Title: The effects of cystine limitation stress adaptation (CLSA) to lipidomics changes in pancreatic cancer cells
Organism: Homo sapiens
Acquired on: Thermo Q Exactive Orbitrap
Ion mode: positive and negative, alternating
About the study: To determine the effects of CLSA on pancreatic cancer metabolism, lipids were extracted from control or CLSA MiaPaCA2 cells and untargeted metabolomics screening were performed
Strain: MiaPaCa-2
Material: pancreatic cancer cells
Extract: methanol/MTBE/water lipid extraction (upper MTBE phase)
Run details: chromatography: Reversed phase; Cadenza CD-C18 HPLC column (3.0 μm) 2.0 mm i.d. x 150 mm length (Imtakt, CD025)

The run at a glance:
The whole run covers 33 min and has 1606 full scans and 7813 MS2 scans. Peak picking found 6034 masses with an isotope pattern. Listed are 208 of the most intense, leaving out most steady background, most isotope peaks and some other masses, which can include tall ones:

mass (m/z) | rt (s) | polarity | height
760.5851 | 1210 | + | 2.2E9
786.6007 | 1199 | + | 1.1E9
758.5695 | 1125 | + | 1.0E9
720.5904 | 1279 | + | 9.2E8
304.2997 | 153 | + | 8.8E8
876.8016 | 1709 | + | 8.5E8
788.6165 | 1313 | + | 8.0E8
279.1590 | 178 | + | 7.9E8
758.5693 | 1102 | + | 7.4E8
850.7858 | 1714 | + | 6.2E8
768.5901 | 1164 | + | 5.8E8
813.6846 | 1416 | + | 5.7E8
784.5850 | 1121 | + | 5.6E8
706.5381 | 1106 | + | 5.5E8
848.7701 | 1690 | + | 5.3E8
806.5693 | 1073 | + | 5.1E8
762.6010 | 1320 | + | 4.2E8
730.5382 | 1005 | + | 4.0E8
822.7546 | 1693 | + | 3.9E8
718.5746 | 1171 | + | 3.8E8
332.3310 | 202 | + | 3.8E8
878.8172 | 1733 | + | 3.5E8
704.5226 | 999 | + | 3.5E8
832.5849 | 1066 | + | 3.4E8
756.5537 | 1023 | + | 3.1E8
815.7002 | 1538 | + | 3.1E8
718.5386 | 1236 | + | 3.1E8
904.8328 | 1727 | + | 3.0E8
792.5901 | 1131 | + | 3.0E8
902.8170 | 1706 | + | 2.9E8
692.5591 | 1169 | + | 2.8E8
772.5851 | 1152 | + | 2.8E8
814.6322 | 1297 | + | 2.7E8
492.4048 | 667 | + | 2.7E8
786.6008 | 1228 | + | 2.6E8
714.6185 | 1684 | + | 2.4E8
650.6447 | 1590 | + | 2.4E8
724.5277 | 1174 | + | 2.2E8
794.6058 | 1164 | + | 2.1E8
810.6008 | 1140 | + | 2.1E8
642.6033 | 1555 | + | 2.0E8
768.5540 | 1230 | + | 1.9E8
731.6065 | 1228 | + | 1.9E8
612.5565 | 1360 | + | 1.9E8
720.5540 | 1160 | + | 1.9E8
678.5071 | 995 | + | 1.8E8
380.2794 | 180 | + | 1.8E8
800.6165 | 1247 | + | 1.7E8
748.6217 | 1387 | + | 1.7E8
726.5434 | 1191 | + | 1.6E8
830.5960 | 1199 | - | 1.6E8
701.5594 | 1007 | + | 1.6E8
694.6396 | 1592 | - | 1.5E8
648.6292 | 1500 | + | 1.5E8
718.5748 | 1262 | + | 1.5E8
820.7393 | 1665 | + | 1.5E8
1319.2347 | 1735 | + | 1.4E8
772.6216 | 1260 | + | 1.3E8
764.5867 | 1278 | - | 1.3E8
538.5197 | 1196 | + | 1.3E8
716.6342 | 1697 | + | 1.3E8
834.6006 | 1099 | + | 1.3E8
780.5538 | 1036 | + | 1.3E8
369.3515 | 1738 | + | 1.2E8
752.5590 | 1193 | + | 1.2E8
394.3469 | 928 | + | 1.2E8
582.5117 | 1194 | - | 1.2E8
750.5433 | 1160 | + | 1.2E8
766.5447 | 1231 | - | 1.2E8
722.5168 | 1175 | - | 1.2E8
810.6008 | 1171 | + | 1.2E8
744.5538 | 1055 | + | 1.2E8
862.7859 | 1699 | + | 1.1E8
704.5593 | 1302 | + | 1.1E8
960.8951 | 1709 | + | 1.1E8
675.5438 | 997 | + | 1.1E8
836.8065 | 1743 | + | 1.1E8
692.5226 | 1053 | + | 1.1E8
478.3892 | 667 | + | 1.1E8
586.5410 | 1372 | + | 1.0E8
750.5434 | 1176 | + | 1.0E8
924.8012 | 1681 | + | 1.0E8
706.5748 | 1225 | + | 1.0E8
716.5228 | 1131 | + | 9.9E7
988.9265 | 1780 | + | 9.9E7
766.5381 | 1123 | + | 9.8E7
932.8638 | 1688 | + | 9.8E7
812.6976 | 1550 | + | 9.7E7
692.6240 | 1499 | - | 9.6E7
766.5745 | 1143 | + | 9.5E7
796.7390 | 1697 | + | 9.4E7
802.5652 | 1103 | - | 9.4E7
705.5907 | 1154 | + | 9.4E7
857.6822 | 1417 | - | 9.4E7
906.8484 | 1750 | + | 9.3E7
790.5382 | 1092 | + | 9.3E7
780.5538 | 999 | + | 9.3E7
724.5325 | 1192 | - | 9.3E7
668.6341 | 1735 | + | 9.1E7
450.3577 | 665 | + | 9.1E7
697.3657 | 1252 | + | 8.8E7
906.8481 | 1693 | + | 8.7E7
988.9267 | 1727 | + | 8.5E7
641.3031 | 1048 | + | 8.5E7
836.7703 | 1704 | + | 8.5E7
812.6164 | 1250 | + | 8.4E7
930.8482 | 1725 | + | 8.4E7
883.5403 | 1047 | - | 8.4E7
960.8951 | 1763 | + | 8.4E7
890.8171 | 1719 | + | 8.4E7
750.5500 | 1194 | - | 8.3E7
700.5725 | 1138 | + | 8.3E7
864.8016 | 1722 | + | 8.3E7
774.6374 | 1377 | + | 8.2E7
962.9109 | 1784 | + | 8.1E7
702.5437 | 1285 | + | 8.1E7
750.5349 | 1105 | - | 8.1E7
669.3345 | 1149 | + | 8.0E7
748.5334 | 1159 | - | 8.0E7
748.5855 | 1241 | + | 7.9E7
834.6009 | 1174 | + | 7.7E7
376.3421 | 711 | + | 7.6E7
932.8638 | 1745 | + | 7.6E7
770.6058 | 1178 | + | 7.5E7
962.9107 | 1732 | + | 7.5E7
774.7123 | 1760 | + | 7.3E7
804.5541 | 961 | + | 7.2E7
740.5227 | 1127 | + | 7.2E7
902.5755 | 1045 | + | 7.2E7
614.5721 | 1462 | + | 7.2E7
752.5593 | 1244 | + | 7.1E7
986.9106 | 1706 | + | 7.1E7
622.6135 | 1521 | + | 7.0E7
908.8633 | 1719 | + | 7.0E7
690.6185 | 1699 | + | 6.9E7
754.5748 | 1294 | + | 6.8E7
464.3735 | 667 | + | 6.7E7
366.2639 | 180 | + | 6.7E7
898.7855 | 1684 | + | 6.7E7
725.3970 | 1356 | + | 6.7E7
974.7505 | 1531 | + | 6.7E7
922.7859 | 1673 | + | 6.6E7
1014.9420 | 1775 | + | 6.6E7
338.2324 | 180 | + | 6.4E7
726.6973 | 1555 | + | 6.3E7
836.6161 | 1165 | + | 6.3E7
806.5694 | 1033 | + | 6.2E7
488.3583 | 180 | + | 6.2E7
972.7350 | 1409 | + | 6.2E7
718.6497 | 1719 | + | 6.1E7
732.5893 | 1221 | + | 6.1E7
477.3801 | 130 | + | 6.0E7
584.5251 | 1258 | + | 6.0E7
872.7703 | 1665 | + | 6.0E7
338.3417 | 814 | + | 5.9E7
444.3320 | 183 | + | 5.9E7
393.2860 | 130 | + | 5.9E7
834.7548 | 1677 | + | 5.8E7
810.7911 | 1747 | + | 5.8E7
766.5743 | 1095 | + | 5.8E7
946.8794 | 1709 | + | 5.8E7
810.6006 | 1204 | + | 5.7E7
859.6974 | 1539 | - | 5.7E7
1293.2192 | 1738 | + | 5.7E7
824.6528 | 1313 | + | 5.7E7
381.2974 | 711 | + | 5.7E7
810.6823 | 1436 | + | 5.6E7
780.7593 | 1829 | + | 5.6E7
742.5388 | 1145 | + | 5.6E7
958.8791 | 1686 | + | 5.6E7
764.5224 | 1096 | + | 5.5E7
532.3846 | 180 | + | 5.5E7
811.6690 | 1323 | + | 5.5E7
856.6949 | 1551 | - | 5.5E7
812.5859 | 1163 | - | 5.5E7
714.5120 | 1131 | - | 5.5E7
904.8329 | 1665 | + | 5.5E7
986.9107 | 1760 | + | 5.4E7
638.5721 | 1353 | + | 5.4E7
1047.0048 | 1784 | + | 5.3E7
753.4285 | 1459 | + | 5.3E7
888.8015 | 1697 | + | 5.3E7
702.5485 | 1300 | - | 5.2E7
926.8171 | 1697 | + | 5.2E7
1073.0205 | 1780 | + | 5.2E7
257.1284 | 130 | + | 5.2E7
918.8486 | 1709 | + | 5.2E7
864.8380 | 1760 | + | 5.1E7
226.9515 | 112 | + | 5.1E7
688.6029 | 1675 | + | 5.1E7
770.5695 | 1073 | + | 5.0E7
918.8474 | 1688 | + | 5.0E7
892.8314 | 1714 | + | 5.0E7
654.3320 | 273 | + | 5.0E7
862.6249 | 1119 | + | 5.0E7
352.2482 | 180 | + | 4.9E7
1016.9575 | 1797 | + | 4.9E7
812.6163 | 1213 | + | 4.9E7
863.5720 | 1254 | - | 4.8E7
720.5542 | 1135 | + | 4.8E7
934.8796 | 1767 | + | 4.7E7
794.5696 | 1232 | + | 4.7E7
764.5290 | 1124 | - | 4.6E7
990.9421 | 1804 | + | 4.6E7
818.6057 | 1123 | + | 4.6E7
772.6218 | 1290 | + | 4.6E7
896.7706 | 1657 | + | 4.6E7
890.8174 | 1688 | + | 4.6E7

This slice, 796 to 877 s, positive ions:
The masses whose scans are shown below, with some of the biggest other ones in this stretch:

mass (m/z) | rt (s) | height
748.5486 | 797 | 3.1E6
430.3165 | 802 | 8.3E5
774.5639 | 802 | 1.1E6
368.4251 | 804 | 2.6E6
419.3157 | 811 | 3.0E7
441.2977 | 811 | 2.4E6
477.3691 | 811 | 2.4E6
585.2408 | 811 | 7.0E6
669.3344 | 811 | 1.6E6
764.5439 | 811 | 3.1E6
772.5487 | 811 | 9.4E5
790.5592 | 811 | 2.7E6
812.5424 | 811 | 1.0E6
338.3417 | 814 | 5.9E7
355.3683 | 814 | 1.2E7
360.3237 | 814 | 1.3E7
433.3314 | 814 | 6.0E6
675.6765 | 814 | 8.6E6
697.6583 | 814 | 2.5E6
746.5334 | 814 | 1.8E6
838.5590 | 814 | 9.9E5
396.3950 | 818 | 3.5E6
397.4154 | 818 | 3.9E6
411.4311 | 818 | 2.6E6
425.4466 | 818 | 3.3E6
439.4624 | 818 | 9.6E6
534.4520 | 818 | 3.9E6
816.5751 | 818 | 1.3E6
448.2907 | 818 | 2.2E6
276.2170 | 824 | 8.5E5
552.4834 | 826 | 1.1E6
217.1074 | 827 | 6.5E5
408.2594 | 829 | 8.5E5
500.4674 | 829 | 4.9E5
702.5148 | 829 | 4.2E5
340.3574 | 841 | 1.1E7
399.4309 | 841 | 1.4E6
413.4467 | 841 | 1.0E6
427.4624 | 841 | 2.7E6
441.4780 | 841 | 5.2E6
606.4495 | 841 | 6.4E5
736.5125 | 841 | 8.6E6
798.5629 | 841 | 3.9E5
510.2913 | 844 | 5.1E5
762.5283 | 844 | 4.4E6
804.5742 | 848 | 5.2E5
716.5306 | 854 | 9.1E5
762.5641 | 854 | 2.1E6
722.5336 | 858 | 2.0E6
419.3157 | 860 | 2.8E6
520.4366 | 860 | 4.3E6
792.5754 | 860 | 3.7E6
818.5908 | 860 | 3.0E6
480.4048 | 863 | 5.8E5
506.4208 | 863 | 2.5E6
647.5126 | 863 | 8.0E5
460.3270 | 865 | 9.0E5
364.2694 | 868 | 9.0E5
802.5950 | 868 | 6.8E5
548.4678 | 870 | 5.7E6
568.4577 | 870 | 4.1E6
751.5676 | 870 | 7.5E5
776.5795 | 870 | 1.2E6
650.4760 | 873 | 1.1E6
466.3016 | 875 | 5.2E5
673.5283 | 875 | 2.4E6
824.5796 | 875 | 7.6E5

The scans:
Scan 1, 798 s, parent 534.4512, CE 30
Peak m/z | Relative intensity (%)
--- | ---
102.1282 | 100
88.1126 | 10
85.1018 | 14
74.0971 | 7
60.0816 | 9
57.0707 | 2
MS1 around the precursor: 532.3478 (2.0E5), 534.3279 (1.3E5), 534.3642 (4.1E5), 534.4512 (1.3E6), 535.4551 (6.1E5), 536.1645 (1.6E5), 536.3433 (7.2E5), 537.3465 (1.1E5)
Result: The ion is best explained as C33H60NO4+.
Assigned peaks: 102.1282: C6H16N+; 88.1126: C5H14N+; 85.1018: C6H13+; 74.0971: C4H12N+; 60.0816: C3H10N+

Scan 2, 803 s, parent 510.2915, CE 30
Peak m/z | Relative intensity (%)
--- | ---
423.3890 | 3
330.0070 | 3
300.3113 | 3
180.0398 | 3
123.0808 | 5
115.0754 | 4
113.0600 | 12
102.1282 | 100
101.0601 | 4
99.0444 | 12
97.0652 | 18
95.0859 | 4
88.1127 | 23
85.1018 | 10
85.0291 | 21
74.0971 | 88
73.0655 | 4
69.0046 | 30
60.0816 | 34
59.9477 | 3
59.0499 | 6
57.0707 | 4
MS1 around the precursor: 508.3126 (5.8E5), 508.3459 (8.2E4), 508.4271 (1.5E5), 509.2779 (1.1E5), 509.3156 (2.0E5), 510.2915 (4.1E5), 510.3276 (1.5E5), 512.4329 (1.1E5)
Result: Small ions: 113.0600 C6H9O2+, 102.1282 C6H16N+, 99.0444 C5H7O2+, 97.0652 C6H9O+, 88.1127 C5H14N+, 85.1018 C6H13+, 85.0291 C4H5O2+, 74.0971 C4H12N+. Often a marker: 85.0291 (the acylcarnitine marker); isomers are possible.

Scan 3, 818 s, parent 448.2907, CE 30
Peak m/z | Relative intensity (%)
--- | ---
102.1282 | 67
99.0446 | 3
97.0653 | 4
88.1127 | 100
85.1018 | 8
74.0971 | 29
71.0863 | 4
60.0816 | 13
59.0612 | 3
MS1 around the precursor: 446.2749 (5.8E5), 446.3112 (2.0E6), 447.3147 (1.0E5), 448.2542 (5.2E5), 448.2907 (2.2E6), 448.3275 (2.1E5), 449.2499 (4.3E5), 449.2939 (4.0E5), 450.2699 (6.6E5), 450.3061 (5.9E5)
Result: Precursor ion composition C22H42NO8+; no structure assigned.
Assigned peaks: 97.0653: C6H9O+; 85.1018: C6H13+

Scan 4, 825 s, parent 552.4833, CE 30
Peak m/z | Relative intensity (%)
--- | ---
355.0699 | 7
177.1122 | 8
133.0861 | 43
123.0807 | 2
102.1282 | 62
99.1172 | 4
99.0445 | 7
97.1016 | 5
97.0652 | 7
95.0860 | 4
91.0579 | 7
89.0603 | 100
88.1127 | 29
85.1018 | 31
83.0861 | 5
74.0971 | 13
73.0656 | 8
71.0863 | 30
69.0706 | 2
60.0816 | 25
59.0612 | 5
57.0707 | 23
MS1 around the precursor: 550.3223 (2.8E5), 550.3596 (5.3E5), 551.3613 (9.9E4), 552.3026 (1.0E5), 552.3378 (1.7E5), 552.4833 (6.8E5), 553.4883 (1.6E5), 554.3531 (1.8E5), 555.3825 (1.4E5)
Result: Ion formula probably C30H66NO7+. (p = 0.74).
Assigned peaks: 99.1172: C7H15+; 99.0445: C5H7O2+; 97.1016: C7H13+; 97.0652: C6H9O+; 95.0860: C7H11+; 85.1018: C6H13+; 83.0861: C6H11+; 73.0656: C4H9O+; 71.0863: C5H11+; 57.0707: C4H9+

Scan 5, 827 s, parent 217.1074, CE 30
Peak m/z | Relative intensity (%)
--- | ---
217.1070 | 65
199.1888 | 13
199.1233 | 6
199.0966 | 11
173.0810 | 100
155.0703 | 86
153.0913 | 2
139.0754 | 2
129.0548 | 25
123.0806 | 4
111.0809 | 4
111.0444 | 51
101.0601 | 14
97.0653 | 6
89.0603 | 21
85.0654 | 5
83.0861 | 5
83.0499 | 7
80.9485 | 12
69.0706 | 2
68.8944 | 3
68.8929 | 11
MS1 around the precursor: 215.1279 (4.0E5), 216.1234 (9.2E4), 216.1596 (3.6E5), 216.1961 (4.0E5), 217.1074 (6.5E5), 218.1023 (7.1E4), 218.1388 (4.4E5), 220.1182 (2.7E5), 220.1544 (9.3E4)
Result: Composition C10H17O5+; not identified further. (p = 0.99).
Assigned peaks: 217.1070: C10H17O5+ precursor; 199.0966: C10H15O4+ (loss of H2O); 173.0810: C8H13O4+ (loss of C2H4O); 155.0703: C8H11O3+ (loss of C2H6O2); 129.0548: C6H9O3+ (loss of C4H8O2); 123.0806: C8H11O+ (loss of C2H6O4); 111.0809: C7H11O+; 111.0444: C6H7O2+; 101.0601: C5H9O2+; 97.0653: C6H9O+; 89.0603: C4H9O2+; 85.0654: C5H9O+; 83.0861: C6H11+; 83.0499: C5H7O+

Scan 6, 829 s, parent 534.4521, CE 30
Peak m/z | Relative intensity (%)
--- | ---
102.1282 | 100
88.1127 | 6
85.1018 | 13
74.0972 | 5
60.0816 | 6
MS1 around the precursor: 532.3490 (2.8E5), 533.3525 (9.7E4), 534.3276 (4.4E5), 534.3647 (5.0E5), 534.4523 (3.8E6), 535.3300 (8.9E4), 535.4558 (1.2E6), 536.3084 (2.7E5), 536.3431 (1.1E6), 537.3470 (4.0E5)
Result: Precursor ion composition C33H60NO4+; no structure assigned.
Assigned peaks: 102.1282: C6H16N+; 88.1127: C5H14N+; 85.1018: C6H13+; 74.0972: C4H12N+; 60.0816: C3H10N+

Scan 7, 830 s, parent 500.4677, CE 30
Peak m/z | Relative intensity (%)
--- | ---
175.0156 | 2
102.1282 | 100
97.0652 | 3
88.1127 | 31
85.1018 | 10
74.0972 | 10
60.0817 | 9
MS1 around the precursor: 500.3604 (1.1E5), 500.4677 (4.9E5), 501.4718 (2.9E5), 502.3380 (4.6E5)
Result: Precursor ion composition C30H62NO4+; no structure assigned.
Assigned peaks: 102.1282: C6H16N+; 88.1127: C5H14N+; 85.1018: C6H13+; 74.0972: C4H12N+; 60.0817: C3H10N+

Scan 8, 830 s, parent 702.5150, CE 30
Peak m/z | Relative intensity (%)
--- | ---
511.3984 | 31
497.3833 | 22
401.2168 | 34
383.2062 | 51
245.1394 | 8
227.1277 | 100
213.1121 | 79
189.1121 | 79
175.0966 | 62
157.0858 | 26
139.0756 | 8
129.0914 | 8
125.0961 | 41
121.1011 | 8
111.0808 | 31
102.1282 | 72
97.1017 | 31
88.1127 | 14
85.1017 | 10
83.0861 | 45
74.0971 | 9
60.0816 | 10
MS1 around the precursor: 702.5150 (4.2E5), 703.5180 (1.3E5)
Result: Ion formula probably C38H72NO10+. (p = 0.83).
Assigned peaks: 511.3984: C30H55O6+; 497.3833: C29H53O6+; 401.2168: C20H33O8+; 383.2062: C20H31O7+; 245.1394: C12H21O5+; 227.1277: C12H19O4+; 213.1121: C11H17O4+; 189.1121: C9H17O4+; 175.0966: C8H15O4+; 157.0858: C8H13O3+; 139.0756: C8H11O2+; 129.0914: C7H13O2+; 125.0961: C8H13O+; 121.1011: C9H13+; 111.0808: C7H11O+; 97.1017: C7H13+; 85.1017: C6H13+; 83.0861: C6H11+

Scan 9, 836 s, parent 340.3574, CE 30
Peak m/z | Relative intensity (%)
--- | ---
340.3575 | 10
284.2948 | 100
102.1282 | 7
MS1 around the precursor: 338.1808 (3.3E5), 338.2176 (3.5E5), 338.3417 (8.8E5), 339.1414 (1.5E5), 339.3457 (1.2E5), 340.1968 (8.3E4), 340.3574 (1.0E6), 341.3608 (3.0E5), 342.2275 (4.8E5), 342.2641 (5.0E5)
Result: Composition C22H46NO+; not identified further. (p = 0.97).
Assigned peaks: 340.3575: C22H46NO+ precursor; 284.2948: C18H38NO+ (loss of C4H8); 102.1282: C6H16N+

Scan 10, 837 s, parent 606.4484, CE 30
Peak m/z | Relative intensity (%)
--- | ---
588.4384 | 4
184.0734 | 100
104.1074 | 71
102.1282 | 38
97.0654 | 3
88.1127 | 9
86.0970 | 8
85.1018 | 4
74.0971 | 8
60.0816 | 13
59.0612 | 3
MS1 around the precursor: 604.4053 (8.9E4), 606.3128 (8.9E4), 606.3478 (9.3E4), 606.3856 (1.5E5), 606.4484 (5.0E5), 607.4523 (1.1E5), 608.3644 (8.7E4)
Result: Fragments are those of a lysophosphatidylcholine. Mass fits LPC 24:1, C32H64NO7P, as [M+H]+.
Assigned peaks: 588.4384: C32H63NO6P+ (loss of H2O); 184.0734: C5H15NO4P+; 104.1074: C5H14NO+; 102.1282: C6H16N+; 88.1127: C5H14N+; 86.0970: C5H12N+; 85.1018: C6H13+; 74.0971: C4H12N+; 60.0816: C3H10N+

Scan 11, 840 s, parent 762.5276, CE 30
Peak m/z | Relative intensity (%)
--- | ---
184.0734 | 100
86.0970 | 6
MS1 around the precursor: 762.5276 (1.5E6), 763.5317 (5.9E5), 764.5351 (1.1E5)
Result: Likely formula C40H76NO10P ([M+H]+, ion C40H77NO10P+). (p = 0.96). Likely class: Glycerophospholipids.
Assigned peaks: 184.0734: C5H15NO4P+; 86.0970: C5H12N+

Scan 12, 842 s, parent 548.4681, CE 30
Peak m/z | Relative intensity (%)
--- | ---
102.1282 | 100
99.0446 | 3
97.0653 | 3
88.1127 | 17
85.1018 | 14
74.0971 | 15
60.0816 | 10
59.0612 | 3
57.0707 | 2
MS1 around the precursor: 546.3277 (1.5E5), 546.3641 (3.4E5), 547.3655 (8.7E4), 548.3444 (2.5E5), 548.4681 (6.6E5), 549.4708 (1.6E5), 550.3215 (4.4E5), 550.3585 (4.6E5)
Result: Formula only (level 4): ion C34H62NO4+; adduct uncertain.
Assigned peaks: 102.1282: C6H16N+; 88.1127: C5H14N+; 85.1018: C6H13+; 74.0971: C4H12N+; 60.0816: C3H10N+

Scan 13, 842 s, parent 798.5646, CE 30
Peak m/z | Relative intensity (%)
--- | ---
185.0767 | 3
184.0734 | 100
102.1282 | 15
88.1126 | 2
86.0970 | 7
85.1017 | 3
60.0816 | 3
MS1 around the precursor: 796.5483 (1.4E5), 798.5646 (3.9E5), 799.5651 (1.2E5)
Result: [M+H]+ of PC 36:4;O, C44H80NO9P. (p = 0.92).
Assigned peaks: 184.0734: C5H15NO4P+; 102.1282: C6H16N+; 86.0970: C5H12N+

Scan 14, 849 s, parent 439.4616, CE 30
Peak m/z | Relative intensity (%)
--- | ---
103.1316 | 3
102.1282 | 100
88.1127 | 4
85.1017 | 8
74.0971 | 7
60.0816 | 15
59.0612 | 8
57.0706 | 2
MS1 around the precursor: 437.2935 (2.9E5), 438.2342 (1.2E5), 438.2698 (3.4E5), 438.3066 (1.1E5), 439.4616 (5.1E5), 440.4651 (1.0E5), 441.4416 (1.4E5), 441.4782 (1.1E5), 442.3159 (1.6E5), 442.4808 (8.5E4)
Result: Small ions: 102.1282 C6H16N+, 85.1017 C6H13+, 74.0971 C4H12N+. Candidate ion formulas, none certain: C28H59N2O+, score 0.22.

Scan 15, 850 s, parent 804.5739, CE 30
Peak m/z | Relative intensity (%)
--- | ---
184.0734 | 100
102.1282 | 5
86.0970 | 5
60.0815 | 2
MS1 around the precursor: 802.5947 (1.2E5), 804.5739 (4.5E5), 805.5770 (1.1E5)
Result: Ion formula probably C43H83NO10P+. (p = 0.81). Likely class: Glycerophospholipids.
Assigned peaks: 184.0734: C5H15NO4P+; 102.1282: C6H16N+; 86.0970: C5H12N+

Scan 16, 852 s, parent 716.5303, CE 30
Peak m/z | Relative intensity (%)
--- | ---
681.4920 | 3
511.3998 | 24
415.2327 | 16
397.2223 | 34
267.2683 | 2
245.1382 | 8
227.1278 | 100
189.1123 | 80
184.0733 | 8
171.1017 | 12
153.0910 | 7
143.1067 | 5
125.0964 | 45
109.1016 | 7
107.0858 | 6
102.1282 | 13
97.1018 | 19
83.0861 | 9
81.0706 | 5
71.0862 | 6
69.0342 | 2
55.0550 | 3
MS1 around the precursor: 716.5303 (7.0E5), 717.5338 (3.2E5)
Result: Ion formula probably C39H74NO10+.
Assigned peaks: 511.3998: C30H55O6+; 415.2327: C21H35O8+; 245.1382: C12H21O5+; 227.1278: C12H19O4+; 189.1123: C9H17O4+; 171.1017: C9H15O3+; 153.0910: C9H13O2+; 143.1067: C8H15O2+; 125.0964: C8H13O+; 109.1016: C8H13+; 107.0858: C8H11+; 97.1018: C7H13+; 83.0861: C6H11+; 81.0706: C6H9+; 71.0862: C5H11+

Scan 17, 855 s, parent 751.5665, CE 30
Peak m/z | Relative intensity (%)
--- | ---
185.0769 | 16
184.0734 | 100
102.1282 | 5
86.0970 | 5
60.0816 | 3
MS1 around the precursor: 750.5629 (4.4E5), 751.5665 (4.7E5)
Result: A weak lead: PS O-34:0, C40H80NO9P, [M+H]+. The selected precursor is its M+1 isotope peak. (p = 0.67)

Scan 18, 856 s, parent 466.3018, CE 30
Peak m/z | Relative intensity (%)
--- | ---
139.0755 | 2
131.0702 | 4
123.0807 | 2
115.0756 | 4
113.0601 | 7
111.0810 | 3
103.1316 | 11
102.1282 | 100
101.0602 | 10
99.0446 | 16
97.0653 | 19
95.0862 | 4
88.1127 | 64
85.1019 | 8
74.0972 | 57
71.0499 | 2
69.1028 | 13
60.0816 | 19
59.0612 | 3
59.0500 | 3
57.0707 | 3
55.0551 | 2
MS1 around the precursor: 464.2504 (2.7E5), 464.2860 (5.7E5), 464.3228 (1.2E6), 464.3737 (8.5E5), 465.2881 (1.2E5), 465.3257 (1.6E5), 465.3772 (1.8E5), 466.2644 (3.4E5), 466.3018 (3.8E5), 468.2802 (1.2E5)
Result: Candidate ion formulas, none certain: C22H44NO9+, score 0.73. Under C22H44NO9+: assigned product ions: 113.0601 C6H9O2+, 101.0602 C5H9O2+, 99.0446 C5H7O2+, 97.0653 C6H9O+, 95.0862 C7H11+, 85.1019 C6H13+.

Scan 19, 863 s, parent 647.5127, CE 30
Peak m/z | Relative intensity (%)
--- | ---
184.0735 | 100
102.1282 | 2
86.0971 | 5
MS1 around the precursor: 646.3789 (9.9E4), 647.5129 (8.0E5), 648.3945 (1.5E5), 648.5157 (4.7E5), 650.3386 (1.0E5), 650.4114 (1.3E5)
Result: SM 30:1;O2, C35H71N2O6P, [M+H]+; sphingomyelin by its class-specific fragments. Only the total of carbons and double bonds is known.
Assigned peaks: 184.0735: C5H15NO4P+; 86.0971: C5H12N+

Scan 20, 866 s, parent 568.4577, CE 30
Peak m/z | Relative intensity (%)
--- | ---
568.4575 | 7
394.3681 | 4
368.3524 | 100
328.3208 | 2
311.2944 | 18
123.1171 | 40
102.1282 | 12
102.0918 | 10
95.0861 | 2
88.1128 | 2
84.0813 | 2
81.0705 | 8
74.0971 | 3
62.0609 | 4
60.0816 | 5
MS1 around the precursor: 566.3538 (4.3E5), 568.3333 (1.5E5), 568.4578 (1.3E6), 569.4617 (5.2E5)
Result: Composition C33H62NO6+; not identified further. (p = 0.99). Likely class: Fatty Acyls.
Assigned peaks: 568.4575: C33H62NO6+ precursor; 394.3681: C25H48NO2+; 368.3524: C23H46NO2+; 311.2944: C20H39O2+; 123.1171: C9H15+; 102.1282: C6H16N+; 102.0918: C5H12NO+; 81.0705: C6H9+; 62.0609: C2H8NO+; 60.0816: C3H10N+

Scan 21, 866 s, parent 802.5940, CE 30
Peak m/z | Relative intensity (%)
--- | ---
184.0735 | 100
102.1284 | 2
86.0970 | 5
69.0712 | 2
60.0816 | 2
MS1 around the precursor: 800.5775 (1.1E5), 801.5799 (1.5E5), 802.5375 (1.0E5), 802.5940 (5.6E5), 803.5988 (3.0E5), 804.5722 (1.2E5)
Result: [M+H]+ of PC 36:2;O, C44H84NO9P. (p = 0.93).
Assigned peaks: 184.0735: C5H15NO4P+; 86.0970: C5H12N+

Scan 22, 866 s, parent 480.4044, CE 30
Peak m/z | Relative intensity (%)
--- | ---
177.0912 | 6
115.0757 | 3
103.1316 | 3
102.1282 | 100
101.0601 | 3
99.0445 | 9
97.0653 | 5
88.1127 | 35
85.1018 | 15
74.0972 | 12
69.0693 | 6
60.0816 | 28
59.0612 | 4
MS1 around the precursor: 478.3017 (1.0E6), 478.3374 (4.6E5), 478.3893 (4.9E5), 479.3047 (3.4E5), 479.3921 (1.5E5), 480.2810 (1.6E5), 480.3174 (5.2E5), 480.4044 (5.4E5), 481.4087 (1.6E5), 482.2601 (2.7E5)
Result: Candidate ion formulas, none certain: C29H54NO4+, score 0.89. Under C29H54NO4+: assigned ions: 177.0912 C11H13O2+, 102.1282 C6H16N+, 99.0445 C5H7O2+, 97.0653 C6H9O+, 88.1127 C5H14N+, 85.1018 C6H13+, 74.0972 C4H12N+, 69.0693 C5H9+, 60.0816 C3H10N+. The spectrum may be mixed.

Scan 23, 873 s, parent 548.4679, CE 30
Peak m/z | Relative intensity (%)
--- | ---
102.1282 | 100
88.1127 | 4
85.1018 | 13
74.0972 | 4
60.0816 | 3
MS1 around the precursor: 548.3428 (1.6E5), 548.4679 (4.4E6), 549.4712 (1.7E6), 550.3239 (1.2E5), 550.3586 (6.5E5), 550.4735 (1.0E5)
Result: Level 4: C34H62NO4+.
Assigned peaks: 102.1282: C6H16N+; 88.1127: C5H14N+; 85.1018: C6H13+

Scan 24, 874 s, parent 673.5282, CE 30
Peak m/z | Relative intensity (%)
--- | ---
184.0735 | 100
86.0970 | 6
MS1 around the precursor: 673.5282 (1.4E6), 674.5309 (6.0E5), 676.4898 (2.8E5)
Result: SM 32:2;O2, C37H73N2O6P, [M+H]+; sphingomyelin by its class-specific fragments. Sum composition; the individual chains are not resolved.
Assigned peaks: 184.0735: C5H15NO4P+; 86.0970: C5H12N+

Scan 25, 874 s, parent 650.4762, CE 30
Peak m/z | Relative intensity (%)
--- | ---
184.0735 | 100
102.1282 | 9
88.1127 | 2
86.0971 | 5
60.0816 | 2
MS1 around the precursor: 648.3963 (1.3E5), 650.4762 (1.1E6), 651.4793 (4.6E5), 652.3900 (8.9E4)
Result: Lipid: PC 26:0 (C34H68NO8P, [M+H]+).
Assigned peaks: 184.0735: C5H15NO4P+; 102.1282: C6H16N+; 86.0971: C5H12N+

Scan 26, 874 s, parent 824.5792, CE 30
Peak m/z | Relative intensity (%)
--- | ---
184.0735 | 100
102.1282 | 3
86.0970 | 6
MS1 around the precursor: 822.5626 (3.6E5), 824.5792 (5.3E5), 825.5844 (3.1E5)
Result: [M+H]+ of PC 38:5;O, C46H82NO9P. (p = 0.93).
Assigned peaks: 184.0735: C5H15NO4P+; 86.0970: C5H12N+

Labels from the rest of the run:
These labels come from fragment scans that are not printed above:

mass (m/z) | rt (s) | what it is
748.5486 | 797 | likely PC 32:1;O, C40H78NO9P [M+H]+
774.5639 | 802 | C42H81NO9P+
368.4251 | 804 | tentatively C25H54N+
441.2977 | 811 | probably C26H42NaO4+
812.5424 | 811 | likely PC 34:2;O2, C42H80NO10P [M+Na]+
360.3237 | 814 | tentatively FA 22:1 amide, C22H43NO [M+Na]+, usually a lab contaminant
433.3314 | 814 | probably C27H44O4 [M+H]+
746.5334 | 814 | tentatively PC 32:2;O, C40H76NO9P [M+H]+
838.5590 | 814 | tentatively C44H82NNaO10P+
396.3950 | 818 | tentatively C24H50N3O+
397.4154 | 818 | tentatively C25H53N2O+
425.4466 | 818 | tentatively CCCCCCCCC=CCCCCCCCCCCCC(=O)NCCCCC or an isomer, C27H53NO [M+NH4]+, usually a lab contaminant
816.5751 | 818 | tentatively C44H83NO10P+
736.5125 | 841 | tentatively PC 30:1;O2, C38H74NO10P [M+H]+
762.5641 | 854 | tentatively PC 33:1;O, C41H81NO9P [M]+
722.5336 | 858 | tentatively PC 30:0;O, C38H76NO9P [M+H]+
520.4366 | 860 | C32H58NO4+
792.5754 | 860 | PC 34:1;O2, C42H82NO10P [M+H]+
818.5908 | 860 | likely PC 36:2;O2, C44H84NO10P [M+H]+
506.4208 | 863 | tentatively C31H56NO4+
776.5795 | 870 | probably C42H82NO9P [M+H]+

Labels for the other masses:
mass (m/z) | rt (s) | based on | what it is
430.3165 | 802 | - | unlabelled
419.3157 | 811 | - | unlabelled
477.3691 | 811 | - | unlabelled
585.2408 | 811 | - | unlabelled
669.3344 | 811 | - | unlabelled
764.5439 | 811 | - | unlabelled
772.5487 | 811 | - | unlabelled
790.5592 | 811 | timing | probably [M+H]+ of the molecule that gives 812.5424 (likely PC 34:2;O2)
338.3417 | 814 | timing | probably [M+H]+ of the molecule that gives 360.3237 (tentatively FA 22:1 amide), usually a lab contaminant
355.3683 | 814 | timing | probably [M+NH4]+ of the molecule that gives 360.3237 (tentatively FA 22:1 amide), usually a lab contaminant
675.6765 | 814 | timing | probably [2M+H]+ of the molecule that gives 360.3237 (tentatively FA 22:1 amide), usually a lab contaminant
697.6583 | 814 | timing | probably [2M+Na]+ of the molecule that gives 360.3237 (tentatively FA 22:1 amide), usually a lab contaminant
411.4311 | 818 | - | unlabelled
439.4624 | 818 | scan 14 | unlabelled
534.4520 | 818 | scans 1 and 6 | C33H60NO4+
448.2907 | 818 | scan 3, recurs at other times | C22H42NO8+ (perhaps background, or a peak's tail)
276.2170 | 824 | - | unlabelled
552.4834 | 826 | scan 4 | tentatively C30H66NO7+
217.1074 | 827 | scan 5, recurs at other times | C10H17O5+ (perhaps background, or a peak's tail)
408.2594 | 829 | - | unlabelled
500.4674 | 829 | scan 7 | C30H62NO4+
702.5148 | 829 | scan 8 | tentatively C38H72NO10+
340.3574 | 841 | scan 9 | C22H46NO+
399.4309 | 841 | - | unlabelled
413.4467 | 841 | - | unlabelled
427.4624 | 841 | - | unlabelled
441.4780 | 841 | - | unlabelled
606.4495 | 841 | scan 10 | LPC 24:1, C32H64NO7P [M+H]+
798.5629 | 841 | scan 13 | PC 36:4;O, C44H80NO9P [M+H]+
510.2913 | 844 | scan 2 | unlabelled
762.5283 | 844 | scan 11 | probably C40H76NO10P [M+H]+
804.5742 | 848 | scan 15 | tentatively C43H83NO10P+
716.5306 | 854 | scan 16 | tentatively C39H74NO10+
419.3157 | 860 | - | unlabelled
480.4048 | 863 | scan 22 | unlabelled
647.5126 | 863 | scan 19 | SM 30:1;O2, C35H71N2O6P [M+H]+
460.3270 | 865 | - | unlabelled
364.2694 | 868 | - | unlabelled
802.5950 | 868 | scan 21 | PC 36:2;O, C44H84NO9P [M+H]+
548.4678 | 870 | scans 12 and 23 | C34H62NO4+
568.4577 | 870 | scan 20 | C33H62NO6+
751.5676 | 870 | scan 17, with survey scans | probably an isotope peak of 750.5645
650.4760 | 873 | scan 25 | PC 26:0, C34H68NO8P [M+H]+
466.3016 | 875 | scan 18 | unlabelled
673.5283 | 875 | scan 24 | SM 32:2;O2, C37H73N2O6P [M+H]+
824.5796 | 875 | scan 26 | PC 38:5;O, C46H82NO9P [M+H]+

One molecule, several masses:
- At 811 s, 2 masses probably come from one molecule, likely PC 34:2;O2 (C42H80NO10P): 812.5424 [M+Na]+ and 790.5592 [M+H]+.
- At 814 s, 5 masses probably come from one molecule, tentatively FA 22:1 amide (C22H43NO), usually a lab contaminant: 360.3237 [M+Na]+, 338.3417 [M+H]+, 355.3683 [M+NH4]+, 675.6765 [2M+H]+ and 697.6583 [2M+Na]+.